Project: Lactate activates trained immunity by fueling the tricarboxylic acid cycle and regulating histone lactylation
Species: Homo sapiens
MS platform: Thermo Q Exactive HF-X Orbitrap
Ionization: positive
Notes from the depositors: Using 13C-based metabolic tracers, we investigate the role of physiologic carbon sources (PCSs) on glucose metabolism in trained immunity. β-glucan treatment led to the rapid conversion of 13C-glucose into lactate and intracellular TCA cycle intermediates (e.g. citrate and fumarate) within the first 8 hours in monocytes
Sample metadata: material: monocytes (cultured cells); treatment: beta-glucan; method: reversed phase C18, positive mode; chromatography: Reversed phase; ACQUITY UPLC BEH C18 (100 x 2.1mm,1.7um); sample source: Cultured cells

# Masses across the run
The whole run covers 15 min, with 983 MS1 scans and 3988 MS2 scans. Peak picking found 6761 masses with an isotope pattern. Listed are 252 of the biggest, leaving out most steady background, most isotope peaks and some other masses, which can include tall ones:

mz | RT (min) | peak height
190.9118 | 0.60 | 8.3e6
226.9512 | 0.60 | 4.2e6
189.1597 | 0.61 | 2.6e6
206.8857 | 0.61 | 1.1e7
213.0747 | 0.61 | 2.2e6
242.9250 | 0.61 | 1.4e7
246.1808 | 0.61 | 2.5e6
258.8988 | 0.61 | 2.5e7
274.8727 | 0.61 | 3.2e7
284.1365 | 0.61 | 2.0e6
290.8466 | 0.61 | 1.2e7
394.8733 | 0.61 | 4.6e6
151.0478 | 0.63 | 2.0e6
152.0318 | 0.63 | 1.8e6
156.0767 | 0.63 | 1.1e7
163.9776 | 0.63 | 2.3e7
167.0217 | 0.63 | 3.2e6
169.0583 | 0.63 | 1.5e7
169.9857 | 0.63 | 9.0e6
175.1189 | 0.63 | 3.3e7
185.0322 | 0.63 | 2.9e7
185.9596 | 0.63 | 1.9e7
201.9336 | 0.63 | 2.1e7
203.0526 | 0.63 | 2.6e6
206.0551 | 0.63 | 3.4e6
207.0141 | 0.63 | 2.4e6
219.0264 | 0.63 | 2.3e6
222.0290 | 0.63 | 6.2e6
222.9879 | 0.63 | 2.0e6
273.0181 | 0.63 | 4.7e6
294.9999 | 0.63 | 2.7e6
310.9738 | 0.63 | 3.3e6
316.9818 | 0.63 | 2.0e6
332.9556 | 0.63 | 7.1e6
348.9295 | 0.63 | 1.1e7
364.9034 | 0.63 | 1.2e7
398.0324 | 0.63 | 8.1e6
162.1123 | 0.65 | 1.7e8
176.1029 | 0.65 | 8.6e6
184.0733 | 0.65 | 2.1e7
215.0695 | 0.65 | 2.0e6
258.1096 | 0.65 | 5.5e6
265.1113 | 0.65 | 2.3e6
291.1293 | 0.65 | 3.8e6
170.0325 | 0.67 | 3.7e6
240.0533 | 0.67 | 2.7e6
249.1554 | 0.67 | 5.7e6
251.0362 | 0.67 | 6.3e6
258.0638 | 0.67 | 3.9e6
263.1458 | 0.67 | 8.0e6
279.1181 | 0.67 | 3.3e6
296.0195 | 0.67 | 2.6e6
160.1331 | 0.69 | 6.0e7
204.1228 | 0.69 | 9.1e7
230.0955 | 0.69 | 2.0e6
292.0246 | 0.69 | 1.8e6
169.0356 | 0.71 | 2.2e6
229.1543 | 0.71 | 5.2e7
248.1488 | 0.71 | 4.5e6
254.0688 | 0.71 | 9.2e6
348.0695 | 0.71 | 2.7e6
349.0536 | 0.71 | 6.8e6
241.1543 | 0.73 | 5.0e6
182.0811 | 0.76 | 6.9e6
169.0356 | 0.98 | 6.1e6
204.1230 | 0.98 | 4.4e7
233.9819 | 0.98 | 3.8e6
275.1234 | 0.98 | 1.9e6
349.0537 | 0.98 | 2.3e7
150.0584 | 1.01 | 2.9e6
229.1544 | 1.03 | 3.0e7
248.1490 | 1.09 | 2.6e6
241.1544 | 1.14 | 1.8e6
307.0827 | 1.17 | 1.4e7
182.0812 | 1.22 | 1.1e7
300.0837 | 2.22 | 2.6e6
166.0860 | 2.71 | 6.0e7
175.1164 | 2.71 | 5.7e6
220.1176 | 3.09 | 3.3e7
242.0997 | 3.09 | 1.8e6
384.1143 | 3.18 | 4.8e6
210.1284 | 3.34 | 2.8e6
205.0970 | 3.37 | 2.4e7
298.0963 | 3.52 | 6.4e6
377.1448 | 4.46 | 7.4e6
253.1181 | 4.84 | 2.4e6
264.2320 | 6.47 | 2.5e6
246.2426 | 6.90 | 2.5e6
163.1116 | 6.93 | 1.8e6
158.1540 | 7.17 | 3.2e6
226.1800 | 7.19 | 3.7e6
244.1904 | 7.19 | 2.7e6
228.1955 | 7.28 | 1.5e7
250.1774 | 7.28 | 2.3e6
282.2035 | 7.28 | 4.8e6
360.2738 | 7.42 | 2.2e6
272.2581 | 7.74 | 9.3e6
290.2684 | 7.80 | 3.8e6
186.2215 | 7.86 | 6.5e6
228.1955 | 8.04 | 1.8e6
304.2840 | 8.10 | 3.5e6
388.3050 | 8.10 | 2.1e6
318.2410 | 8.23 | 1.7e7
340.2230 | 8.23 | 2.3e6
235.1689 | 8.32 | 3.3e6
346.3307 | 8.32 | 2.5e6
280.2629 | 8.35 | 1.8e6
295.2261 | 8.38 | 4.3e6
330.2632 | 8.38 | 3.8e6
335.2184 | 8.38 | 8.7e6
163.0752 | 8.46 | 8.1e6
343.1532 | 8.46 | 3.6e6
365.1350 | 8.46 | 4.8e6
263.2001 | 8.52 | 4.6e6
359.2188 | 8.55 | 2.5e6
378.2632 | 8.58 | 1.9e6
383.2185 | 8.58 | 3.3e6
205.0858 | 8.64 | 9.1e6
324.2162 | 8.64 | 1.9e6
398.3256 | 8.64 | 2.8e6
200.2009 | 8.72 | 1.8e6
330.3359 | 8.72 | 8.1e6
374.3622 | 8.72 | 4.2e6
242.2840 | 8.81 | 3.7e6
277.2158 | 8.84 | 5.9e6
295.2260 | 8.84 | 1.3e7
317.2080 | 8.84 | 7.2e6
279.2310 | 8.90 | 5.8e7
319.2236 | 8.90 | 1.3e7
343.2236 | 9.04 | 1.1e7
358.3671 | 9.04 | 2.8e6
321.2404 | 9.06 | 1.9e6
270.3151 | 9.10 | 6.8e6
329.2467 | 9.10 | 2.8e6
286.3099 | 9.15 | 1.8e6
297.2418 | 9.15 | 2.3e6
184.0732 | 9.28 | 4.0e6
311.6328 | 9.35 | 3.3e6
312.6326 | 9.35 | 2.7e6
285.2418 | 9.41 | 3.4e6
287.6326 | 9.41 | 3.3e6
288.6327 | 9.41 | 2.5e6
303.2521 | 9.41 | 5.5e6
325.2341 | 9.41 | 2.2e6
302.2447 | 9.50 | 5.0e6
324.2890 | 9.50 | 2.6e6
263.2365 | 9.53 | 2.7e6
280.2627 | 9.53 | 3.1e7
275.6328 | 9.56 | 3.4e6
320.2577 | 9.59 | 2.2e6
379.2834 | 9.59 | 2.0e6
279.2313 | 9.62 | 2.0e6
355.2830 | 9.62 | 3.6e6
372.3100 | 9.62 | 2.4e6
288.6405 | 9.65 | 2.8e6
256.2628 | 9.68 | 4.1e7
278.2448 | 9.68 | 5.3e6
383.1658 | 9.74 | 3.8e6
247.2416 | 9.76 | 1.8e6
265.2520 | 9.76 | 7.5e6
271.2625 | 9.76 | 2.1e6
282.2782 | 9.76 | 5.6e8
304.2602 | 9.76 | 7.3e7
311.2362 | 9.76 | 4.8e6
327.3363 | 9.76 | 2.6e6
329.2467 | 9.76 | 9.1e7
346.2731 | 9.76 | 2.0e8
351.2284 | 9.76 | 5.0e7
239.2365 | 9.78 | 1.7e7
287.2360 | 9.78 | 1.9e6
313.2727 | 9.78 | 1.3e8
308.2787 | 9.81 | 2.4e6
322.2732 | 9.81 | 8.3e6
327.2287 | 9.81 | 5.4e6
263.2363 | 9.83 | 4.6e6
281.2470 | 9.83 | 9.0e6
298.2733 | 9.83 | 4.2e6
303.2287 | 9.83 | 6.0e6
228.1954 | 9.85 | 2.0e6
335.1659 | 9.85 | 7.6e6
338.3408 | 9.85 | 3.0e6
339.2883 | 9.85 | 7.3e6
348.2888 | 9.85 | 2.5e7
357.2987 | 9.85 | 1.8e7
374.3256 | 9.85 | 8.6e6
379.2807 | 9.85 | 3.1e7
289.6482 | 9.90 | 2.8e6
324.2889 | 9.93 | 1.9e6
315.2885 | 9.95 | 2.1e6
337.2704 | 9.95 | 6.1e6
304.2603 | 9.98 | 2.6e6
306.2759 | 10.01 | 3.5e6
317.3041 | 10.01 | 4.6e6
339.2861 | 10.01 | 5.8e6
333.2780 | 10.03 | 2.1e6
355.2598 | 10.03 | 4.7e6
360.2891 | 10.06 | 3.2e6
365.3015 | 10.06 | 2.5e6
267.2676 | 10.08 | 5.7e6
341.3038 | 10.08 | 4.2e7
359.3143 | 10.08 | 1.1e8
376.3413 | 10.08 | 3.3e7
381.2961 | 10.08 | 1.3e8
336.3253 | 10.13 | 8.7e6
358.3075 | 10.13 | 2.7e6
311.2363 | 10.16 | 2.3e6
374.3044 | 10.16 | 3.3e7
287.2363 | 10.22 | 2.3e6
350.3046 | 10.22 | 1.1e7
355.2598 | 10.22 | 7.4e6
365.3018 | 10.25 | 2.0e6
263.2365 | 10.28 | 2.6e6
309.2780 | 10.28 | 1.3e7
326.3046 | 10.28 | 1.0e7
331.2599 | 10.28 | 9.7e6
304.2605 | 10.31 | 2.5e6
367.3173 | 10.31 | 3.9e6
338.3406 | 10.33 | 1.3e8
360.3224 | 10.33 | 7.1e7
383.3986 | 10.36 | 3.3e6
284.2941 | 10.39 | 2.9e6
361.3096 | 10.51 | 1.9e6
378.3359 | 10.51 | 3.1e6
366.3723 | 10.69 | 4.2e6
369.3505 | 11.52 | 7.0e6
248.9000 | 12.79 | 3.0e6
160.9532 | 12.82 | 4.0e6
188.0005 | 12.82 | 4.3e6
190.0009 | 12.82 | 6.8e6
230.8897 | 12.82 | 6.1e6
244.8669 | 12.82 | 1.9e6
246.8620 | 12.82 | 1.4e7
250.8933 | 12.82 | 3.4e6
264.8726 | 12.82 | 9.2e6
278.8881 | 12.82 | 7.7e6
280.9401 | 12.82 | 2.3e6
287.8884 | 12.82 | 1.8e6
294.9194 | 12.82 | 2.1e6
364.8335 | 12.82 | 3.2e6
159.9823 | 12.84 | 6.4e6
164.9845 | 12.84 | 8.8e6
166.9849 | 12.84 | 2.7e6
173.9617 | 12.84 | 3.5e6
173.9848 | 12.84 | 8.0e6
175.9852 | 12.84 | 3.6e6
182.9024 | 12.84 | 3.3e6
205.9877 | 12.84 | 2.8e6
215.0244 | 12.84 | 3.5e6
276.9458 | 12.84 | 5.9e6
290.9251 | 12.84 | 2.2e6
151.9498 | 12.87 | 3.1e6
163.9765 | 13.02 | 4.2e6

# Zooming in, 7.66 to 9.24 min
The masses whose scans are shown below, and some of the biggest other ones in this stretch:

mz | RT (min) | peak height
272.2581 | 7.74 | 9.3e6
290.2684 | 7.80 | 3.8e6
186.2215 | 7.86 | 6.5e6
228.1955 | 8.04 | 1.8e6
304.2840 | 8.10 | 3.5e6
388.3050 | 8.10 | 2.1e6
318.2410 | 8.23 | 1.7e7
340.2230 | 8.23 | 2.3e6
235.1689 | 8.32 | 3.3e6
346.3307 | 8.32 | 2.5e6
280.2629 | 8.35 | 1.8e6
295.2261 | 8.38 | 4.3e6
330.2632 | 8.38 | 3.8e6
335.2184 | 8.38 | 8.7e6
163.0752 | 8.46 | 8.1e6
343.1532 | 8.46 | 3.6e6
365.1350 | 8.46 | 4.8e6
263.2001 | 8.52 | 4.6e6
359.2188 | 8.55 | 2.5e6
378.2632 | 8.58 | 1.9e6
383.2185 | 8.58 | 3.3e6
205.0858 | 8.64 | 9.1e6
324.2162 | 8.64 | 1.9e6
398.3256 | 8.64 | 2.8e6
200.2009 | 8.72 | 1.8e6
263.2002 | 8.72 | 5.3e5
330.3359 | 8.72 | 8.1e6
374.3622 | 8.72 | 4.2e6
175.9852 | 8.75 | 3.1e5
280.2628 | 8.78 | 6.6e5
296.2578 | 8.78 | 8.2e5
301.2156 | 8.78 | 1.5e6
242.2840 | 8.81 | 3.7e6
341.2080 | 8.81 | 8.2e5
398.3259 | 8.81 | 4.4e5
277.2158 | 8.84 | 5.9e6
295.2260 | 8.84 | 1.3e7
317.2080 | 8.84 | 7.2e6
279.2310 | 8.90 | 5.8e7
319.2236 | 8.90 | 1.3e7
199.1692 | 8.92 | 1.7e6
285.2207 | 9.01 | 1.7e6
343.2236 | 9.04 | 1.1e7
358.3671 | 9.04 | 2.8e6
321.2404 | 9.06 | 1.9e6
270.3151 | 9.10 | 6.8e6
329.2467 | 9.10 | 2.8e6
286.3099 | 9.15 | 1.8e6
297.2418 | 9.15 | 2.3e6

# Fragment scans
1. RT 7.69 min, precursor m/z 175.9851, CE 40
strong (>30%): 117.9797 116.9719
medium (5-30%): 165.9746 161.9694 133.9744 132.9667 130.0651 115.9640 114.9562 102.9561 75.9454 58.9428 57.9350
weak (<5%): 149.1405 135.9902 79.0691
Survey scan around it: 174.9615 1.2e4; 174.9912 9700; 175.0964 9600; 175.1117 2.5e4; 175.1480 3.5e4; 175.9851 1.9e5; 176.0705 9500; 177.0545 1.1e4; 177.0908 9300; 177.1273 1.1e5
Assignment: Reads as inorganic or metal-containing ion.

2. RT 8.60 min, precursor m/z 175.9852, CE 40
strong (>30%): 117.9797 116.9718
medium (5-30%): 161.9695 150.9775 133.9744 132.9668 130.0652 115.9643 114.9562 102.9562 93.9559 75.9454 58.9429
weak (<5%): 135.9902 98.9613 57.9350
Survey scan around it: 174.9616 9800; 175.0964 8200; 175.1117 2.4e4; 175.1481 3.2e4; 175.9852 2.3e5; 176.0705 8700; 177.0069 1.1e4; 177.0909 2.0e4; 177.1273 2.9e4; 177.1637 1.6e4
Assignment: Reads as inorganic or metal-containing ion.

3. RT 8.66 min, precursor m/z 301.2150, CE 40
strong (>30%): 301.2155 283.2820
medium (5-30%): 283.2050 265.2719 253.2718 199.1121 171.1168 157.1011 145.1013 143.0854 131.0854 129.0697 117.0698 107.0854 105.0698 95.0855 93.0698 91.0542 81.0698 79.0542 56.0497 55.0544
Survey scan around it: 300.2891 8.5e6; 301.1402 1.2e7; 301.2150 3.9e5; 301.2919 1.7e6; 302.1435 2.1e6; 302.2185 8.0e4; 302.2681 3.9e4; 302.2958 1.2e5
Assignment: The ion is C20H29O2+. The spectrum may be mixed.

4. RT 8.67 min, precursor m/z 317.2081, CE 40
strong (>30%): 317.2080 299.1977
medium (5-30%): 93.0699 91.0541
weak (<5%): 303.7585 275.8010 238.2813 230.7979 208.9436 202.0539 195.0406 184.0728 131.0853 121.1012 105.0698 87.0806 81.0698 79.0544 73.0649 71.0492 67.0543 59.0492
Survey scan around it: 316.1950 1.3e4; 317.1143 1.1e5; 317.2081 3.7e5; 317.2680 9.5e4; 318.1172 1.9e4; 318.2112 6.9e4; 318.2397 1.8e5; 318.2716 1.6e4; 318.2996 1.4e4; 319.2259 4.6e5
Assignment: Mass differences fit H2O to 299.1977. Tentative formulas, best first: C18H30NaO3+, score 0.54; C15H29N2O5+, score 0.37. If right, neutral C18H30O3, [M+Na]+. Under C18H30NaO3+: fragment formulas: 299.1977 C18H28NaO2+, 131.0853 C10H11+, 121.1012 C9H13+, 105.0698 C8H9+, 93.0699 C7H9+, 91.0541 C7H7+, 87.0806 C5H11O+, 81.0698 C6H9+, 79.0544 C6H7+, 73.0649 C4H9O+, 71.0492 C4H7O+, 67.0543 C5H7+, 59.0492 C3H7O+.

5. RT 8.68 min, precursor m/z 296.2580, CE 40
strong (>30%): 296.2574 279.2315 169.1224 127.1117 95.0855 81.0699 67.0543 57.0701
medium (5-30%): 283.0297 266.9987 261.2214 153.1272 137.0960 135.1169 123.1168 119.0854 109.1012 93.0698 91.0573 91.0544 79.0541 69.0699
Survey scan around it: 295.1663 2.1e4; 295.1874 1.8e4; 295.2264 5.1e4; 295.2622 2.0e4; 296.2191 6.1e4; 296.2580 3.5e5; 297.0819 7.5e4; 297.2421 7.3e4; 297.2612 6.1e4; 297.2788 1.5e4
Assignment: The ion is C18H34NO2+.
Peak formulas, by exact mass:
- m/z 296.2574 C18H34NO2+ (precursor)
- m/z 279.2315 C18H31O2+
- m/z 261.2214 C18H29O+
- m/z 169.1224 C10H17O2+
- m/z 153.1272 C10H17O+
- m/z 137.0960 C9H13O+
- m/z 135.1169 C10H15+
- m/z 127.1117 C8H15O+
- m/z 123.1168 C9H15+
- m/z 119.0854 C9H11+
- m/z 109.1012 C8H13+
- m/z 95.0855 C7H11+
- m/z 93.0698 C7H9+
- m/z 91.0544 C7H7+
- m/z 81.0699 C6H9+
- m/z 79.0541 C6H7+
- m/z 69.0699 C5H9+
- m/z 67.0543 C5H7+
- m/z 57.0701 C4H9+

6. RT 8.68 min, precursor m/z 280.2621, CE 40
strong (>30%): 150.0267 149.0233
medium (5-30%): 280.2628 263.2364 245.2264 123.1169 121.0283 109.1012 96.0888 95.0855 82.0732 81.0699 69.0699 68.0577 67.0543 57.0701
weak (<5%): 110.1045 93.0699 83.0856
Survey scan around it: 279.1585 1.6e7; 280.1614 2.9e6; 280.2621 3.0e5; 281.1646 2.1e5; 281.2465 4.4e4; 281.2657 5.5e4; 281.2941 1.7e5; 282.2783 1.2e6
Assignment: Tentative composition C18H34NO+. Much of the strong signal is not assigned to this ion. The spectrum may be mixed.

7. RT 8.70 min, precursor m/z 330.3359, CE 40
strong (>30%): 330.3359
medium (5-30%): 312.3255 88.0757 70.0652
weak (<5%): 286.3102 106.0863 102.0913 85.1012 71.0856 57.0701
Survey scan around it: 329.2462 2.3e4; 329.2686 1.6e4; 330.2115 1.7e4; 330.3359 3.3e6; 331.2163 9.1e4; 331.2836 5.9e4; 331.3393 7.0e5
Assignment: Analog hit: Lauryldiethanolamine | CCCCCCCCCCCCN(CCO)CCO | [M+H]+ | delta +56.0626 | +C4H8. 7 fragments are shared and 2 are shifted. Formula C20H43NO2, [M+H]+. Likely change: C4H8 more (longer chain).
Peak formulas, by exact mass:
- m/z 330.3359 C20H44NO2+ (precursor)
- m/z 312.3255 C20H42NO+
- m/z 286.3102 C18H40NO+
- m/z 106.0863 C4H12NO2+
- m/z 102.0913 C5H12NO+
- m/z 88.0757 C4H10NO+
- m/z 85.1012 C6H13+
- m/z 71.0856 C5H11+
- m/z 70.0652 C4H8N+
- m/z 57.0701 C4H9+

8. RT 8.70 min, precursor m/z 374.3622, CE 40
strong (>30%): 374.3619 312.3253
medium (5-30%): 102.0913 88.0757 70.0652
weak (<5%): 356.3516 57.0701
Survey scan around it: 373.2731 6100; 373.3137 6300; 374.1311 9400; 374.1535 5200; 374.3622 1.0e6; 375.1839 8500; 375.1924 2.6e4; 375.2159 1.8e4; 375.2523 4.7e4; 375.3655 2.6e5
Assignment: [M+H]+ of C22H47NO3; a weak lead is 2-[hexadecyl-[2-(2-hydroxyethoxy)ethyl]amino]ethanol, CCCCCCCCCCCCCCCCN(CCO)CCOCCO or something close to it.
Peak formulas, by exact mass:
- m/z 374.3619 C22H48NO3+ (precursor)
- m/z 356.3516 C22H46NO2+
- m/z 312.3253 C20H42NO+
- m/z 102.0913 C5H12NO+
- m/z 88.0757 C4H10NO+
- m/z 70.0652 C4H8N+
- m/z 57.0701 C4H9+

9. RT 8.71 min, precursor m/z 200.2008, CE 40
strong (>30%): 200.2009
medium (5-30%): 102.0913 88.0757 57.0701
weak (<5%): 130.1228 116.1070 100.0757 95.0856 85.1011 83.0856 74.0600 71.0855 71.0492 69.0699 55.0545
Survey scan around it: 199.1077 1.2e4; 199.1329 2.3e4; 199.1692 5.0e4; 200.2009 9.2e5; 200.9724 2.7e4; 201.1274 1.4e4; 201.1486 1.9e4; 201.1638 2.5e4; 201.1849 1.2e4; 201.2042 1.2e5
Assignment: Likely Dodecanamide, CCCCCCCCCCCC(N)=O or a close isomer (C12H25NO, [M+H]+). Class: Fatty Acyls.
Peak formulas, by exact mass:
- m/z 200.2009 C12H26NO+ (precursor)
- m/z 130.1228 C7H16NO+
- m/z 116.1070 C6H14NO+
- m/z 102.0913 C5H12NO+
- m/z 100.0757 C5H10NO+
- m/z 95.0856 C7H11+
- m/z 88.0757 C4H10NO+
- m/z 85.1011 C6H13+
- m/z 83.0856 C6H11+
- m/z 74.0600 C3H8NO+
- m/z 71.0855 C5H11+
- m/z 71.0492 C4H7O+
- m/z 69.0699 C5H9+
- m/z 57.0701 C4H9+
- m/z 55.0545 C4H7+

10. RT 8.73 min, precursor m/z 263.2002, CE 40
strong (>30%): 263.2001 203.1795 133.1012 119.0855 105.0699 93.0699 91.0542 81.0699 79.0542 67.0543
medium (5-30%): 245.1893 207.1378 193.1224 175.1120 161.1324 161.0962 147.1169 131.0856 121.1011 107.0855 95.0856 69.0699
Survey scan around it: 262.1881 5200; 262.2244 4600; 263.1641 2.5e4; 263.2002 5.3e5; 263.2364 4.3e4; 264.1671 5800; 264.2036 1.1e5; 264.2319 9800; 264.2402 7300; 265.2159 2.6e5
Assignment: The ion is C17H27O2+.
Peak formulas, by exact mass:
- m/z 263.2001 C17H27O2+ (precursor)
- m/z 245.1893 C17H25O+
- m/z 207.1378 C13H19O2+
- m/z 203.1795 C15H23+
- m/z 193.1224 C12H17O2+
- m/z 175.1120 C12H15O+
- m/z 161.1324 C12H17+
- m/z 161.0962 C11H13O+
- m/z 147.1169 C11H15+
- m/z 133.1012 C10H13+
- m/z 131.0856 C10H11+
- m/z 121.1011 C9H13+
- m/z 119.0855 C9H11+
- m/z 107.0855 C8H11+
- m/z 105.0699 C8H9+
- m/z 95.0856 C7H11+
- m/z 93.0699 C7H9+
- m/z 91.0542 C7H7+
- m/z 81.0699 C6H9+
- m/z 79.0542 C6H7+
- m/z 69.0699 C5H9+
- m/z 67.0543 C5H7+

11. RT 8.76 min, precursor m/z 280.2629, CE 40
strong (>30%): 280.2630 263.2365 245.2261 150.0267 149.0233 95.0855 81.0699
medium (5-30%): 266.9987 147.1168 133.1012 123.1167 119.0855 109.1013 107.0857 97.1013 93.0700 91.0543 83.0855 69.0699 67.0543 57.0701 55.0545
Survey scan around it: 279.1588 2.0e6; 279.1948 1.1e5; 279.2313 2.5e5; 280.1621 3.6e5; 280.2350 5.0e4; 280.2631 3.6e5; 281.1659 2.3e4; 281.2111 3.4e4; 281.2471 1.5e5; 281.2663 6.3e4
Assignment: The ion is C18H34NO+. The spectrum may be mixed.
Peak formulas, by exact mass:
- m/z 280.2630 C18H34NO+ (precursor)
- m/z 263.2365 C18H31O+
- m/z 245.2261 C18H29+
- m/z 147.1168 C11H15+
- m/z 133.1012 C10H13+
- m/z 123.1167 C9H15+
- m/z 119.0855 C9H11+
- m/z 109.1013 C8H13+
- m/z 107.0857 C8H11+
- m/z 97.1013 C7H13+
- m/z 95.0855 C7H11+
- m/z 93.0700 C7H9+
- m/z 91.0543 C7H7+
- m/z 83.0855 C6H11+
- m/z 81.0699 C6H9+
- m/z 69.0699 C5H9+
- m/z 67.0543 C5H7+
- m/z 57.0701 C4H9+
- m/z 55.0545 C4H7+

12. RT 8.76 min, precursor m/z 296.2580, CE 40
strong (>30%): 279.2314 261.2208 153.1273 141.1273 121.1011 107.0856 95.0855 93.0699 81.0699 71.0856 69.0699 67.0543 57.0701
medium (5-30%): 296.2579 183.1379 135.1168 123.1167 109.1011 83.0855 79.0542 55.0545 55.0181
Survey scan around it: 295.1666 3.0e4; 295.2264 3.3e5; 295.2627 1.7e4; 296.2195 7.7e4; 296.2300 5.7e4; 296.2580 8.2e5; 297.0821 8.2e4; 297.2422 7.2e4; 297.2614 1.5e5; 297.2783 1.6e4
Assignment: The ion is C18H34NO2+.
Peak formulas, by exact mass:
- m/z 296.2579 C18H34NO2+ (precursor)
- m/z 279.2314 C18H31O2+
- m/z 261.2208 C18H29O+
- m/z 183.1379 C11H19O2+
- m/z 153.1273 C10H17O+
- m/z 141.1273 C9H17O+
- m/z 135.1168 C10H15+
- m/z 123.1167 C9H15+
- m/z 121.1011 C9H13+
- m/z 109.1011 C8H13+
- m/z 107.0856 C8H11+
- m/z 95.0855 C7H11+
- m/z 93.0699 C7H9+
- m/z 83.0855 C6H11+
- m/z 81.0699 C6H9+
- m/z 79.0542 C6H7+
- m/z 71.0856 C5H11+
- m/z 69.0699 C5H9+
- m/z 67.0543 C5H7+
- m/z 57.0701 C4H9+
- m/z 55.0545 C4H7+
- m/z 55.0181 C3H3O+

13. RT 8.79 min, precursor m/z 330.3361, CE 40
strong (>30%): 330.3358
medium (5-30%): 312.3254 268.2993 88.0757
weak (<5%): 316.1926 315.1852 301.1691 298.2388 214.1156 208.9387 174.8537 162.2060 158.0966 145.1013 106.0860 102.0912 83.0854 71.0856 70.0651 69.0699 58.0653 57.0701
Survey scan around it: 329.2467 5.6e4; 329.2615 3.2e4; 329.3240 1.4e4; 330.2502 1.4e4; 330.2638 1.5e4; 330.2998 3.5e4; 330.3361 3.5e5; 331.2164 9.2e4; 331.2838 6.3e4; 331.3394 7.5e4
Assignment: The ion is C20H44NO2+.
Peak formulas, by exact mass:
- m/z 330.3358 C20H44NO2+ (precursor)
- m/z 312.3254 C20H42NO+
- m/z 268.2993 C18H38N+
- m/z 106.0860 C4H12NO2+
- m/z 102.0912 C5H12NO+
- m/z 88.0757 C4H10NO+
- m/z 83.0854 C6H11+
- m/z 71.0856 C5H11+
- m/z 70.0651 C4H8N+
- m/z 69.0699 C5H9+
- m/z 58.0653 C3H8N+
- m/z 57.0701 C4H9+
Possible structures (probability):
- 2-[hexadecyl(2-hydroxyethyl)amino]ethanol, CCCCCCCCCCCCCCCCN(CCO)CCO as [M+H]+ (0.32)
- eicosanoate, CCCCCCCCCCCCCCCCCCCC(=O)O as [M+NH4]+ (0.03)
- not listed (0.65)

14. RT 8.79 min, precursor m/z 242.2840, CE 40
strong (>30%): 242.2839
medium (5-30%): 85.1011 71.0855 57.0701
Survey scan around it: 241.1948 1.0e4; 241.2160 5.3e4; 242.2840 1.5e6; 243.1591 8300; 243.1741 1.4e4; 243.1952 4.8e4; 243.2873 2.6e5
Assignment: The ion is C16H36N+.
Peak formulas, by exact mass:
- m/z 242.2839 C16H36N+ (precursor)
- m/z 85.1011 C6H13+
- m/z 71.0855 C5H11+
- m/z 57.0701 C4H9+

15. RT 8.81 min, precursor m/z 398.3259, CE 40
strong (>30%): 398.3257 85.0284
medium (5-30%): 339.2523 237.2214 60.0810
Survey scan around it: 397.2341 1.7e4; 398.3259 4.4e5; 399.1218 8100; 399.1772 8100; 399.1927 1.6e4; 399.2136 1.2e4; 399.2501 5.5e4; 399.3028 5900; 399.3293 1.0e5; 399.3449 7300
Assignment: Lipid: CAR 16:1 (C23H43NO4, [M+H]+). The chain is known only by its carbons and double bonds.
Peak formulas, by exact mass:
- m/z 398.3257 C23H44NO4+ (precursor)
- m/z 339.2523 C20H35O4+
- m/z 237.2214 C16H29O+
- m/z 85.0284 C4H5O2+
- m/z 60.0810 C3H10N+

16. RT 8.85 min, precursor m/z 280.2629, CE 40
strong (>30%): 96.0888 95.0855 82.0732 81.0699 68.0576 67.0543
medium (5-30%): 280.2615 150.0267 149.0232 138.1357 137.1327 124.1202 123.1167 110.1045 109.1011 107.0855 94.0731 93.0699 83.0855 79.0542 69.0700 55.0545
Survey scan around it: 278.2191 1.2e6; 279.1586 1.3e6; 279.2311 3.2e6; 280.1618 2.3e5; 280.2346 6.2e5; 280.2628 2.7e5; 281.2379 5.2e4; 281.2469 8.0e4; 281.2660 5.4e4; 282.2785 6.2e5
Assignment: The ion is C18H34NO+.
Peak formulas, by exact mass:
- m/z 280.2615 C18H34NO+ (precursor)
- m/z 137.1327 C10H17+
- m/z 123.1167 C9H15+
- m/z 109.1011 C8H13+
- m/z 107.0855 C8H11+
- m/z 95.0855 C7H11+
- m/z 93.0699 C7H9+
- m/z 83.0855 C6H11+
- m/z 81.0699 C6H9+
- m/z 79.0542 C6H7+
- m/z 69.0700 C5H9+
- m/z 67.0543 C5H7+
- m/z 55.0545 C4H7+

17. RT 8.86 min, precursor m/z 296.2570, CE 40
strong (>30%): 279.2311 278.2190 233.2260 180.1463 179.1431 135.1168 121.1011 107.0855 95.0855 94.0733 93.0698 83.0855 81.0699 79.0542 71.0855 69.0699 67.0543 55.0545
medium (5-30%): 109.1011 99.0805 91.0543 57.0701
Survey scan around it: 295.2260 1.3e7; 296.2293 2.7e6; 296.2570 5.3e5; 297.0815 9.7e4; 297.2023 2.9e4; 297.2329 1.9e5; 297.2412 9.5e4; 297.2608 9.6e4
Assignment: Tentative composition C18H34NO2+. The spectrum may be mixed.
Peak formulas, by exact mass:
- m/z 279.2311 C18H31O2+
- m/z 233.2260 C17H29+
- m/z 179.1431 C12H19O+
- m/z 135.1168 C10H15+
- m/z 121.1011 C9H13+
- m/z 109.1011 C8H13+
- m/z 107.0855 C8H11+
- m/z 99.0805 C6H11O+
- m/z 95.0855 C7H11+
- m/z 93.0698 C7H9+
- m/z 91.0543 C7H7+
- m/z 83.0855 C6H11+
- m/z 81.0699 C6H9+
- m/z 79.0542 C6H7+
- m/z 71.0855 C5H11+
- m/z 69.0699 C5H9+
- m/z 67.0543 C5H7+
- m/z 57.0701 C4H9+
- m/z 55.0545 C4H7+

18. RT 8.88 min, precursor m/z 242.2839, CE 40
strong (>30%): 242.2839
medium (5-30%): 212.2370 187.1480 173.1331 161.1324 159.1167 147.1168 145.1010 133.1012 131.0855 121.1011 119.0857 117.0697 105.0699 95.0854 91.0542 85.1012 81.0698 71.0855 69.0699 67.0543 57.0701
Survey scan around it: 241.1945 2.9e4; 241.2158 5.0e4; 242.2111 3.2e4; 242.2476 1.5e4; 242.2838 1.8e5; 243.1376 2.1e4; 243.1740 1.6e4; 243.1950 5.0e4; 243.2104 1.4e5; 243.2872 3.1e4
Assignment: The ion is C16H36N+.

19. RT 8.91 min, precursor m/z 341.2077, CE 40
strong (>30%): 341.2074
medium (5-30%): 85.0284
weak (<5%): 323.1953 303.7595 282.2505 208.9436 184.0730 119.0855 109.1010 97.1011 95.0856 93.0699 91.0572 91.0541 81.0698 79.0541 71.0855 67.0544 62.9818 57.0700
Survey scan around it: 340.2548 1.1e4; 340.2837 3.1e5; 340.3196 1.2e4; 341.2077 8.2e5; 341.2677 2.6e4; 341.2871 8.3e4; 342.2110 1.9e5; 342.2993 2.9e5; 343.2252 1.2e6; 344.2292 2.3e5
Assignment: Tentative composition C20H30NaO3+. This spectrum alone may not be enough to confirm it.
Peak formulas, by exact mass:
- m/z 341.2074 C20H30NaO3+ (precursor)
- m/z 119.0855 C9H11+
- m/z 109.1010 C8H13+
- m/z 97.1011 C7H13+
- m/z 95.0856 C7H11+
- m/z 93.0699 C7H9+
- m/z 91.0541 C7H7+
- m/z 85.0284 C4H5O2+
- m/z 81.0698 C6H9+
- m/z 79.0541 C6H7+
- m/z 71.0855 C5H11+
- m/z 67.0544 C5H7+
- m/z 57.0700 C4H9+

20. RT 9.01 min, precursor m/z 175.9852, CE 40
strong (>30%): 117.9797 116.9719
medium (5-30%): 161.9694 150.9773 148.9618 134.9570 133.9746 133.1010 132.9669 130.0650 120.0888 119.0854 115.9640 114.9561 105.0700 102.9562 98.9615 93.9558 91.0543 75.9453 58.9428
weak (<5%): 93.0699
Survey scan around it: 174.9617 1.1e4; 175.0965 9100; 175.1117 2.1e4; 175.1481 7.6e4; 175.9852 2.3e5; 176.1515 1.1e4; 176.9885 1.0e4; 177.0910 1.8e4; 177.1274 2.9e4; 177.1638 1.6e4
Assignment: Reads as inorganic or metal-containing ion.

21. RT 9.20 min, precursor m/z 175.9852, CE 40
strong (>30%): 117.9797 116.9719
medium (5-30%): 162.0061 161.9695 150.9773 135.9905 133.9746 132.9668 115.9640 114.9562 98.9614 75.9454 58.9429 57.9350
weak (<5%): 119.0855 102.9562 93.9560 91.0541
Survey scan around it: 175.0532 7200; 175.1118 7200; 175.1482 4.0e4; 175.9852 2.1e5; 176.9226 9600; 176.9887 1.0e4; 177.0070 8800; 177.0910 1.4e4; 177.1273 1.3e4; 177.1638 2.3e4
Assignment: Reads as inorganic or metal-containing ion.

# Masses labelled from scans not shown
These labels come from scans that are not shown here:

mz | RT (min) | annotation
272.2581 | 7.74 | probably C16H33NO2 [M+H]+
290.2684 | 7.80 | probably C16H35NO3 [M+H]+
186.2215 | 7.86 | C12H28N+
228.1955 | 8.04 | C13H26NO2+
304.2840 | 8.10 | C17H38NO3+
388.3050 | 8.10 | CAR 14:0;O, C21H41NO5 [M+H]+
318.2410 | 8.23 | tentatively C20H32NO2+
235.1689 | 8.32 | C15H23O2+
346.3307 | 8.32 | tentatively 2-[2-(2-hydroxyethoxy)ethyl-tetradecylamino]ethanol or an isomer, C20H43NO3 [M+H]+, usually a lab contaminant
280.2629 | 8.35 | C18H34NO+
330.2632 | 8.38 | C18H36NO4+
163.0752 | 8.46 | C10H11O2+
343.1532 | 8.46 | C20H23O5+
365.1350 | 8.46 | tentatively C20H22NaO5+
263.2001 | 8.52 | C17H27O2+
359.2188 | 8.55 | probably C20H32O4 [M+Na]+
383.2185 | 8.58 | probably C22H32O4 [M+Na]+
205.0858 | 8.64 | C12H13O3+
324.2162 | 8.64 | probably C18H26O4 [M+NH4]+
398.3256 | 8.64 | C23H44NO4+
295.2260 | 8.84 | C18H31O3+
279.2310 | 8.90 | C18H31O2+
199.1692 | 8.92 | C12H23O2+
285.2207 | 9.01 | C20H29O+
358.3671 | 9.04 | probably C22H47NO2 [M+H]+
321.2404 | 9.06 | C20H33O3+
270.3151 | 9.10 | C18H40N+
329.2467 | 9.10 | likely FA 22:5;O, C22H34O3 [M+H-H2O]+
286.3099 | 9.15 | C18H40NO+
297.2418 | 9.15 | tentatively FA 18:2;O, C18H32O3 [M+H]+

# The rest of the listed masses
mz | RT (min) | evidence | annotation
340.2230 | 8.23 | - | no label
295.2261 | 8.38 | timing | probably [M+H-H2O]+ of the molecule that gives 330.2632 (C18H32O4)
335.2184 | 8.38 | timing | probably [M+Na]+ of the molecule that gives 330.2632 (C18H32O4)
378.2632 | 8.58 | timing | probably [M+NH4]+ of the molecule that gives 383.2185 (C22H32O4)
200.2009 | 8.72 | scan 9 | likely Dodecanamide or an isomer, C12H25NO [M+H]+, usually a lab contaminant
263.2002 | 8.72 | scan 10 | C17H27O2+
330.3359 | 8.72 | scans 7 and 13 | probably C20H43NO2 [M+H]+
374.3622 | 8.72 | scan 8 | tentatively 2-[hexadecyl-[2-(2-hydroxyethoxy)ethyl]amino]ethanol or an isomer, C22H47NO3 [M+H]+, usually a lab contaminant
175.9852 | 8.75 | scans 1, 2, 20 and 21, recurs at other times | probably an inorganic or metal-containing ion (perhaps background, or a peak's tail)
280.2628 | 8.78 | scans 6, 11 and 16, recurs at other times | tentatively C18H34NO+ (the spectrum may be mixed) (perhaps background, or a peak's tail)
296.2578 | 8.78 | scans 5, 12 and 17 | C18H34NO2+
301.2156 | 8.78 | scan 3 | probably C20H29O2+ (the spectrum may be mixed)
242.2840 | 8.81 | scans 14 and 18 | C16H36N+
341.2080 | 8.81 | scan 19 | tentatively C20H30NaO3+
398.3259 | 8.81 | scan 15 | CAR 16:1, C23H43NO4 [M+H]+
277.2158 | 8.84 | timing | probably [M+H-H2O]+ of the molecule that gives 295.2260 (C18H30O3)
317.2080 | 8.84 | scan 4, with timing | probably [M+Na]+ of the molecule that gives 295.2260 (C18H30O3)
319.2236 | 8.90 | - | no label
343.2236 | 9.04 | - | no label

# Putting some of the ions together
- At 8.38 min, 3 masses probably come from one molecule, C18H32O4: 330.2632 [M+NH4]+, 335.2184 [M+Na]+ and 295.2261 [M+H-H2O]+.
- At 8.58 min, 2 masses probably come from one molecule, C22H32O4: 383.2185 [M+Na]+ and 378.2632 [M+NH4]+.
- At 8.84 min, 3 masses probably come from one molecule, C18H30O3: 295.2260 [M+H]+, 317.2080 [M+Na]+ and 277.2158 [M+H-H2O]+.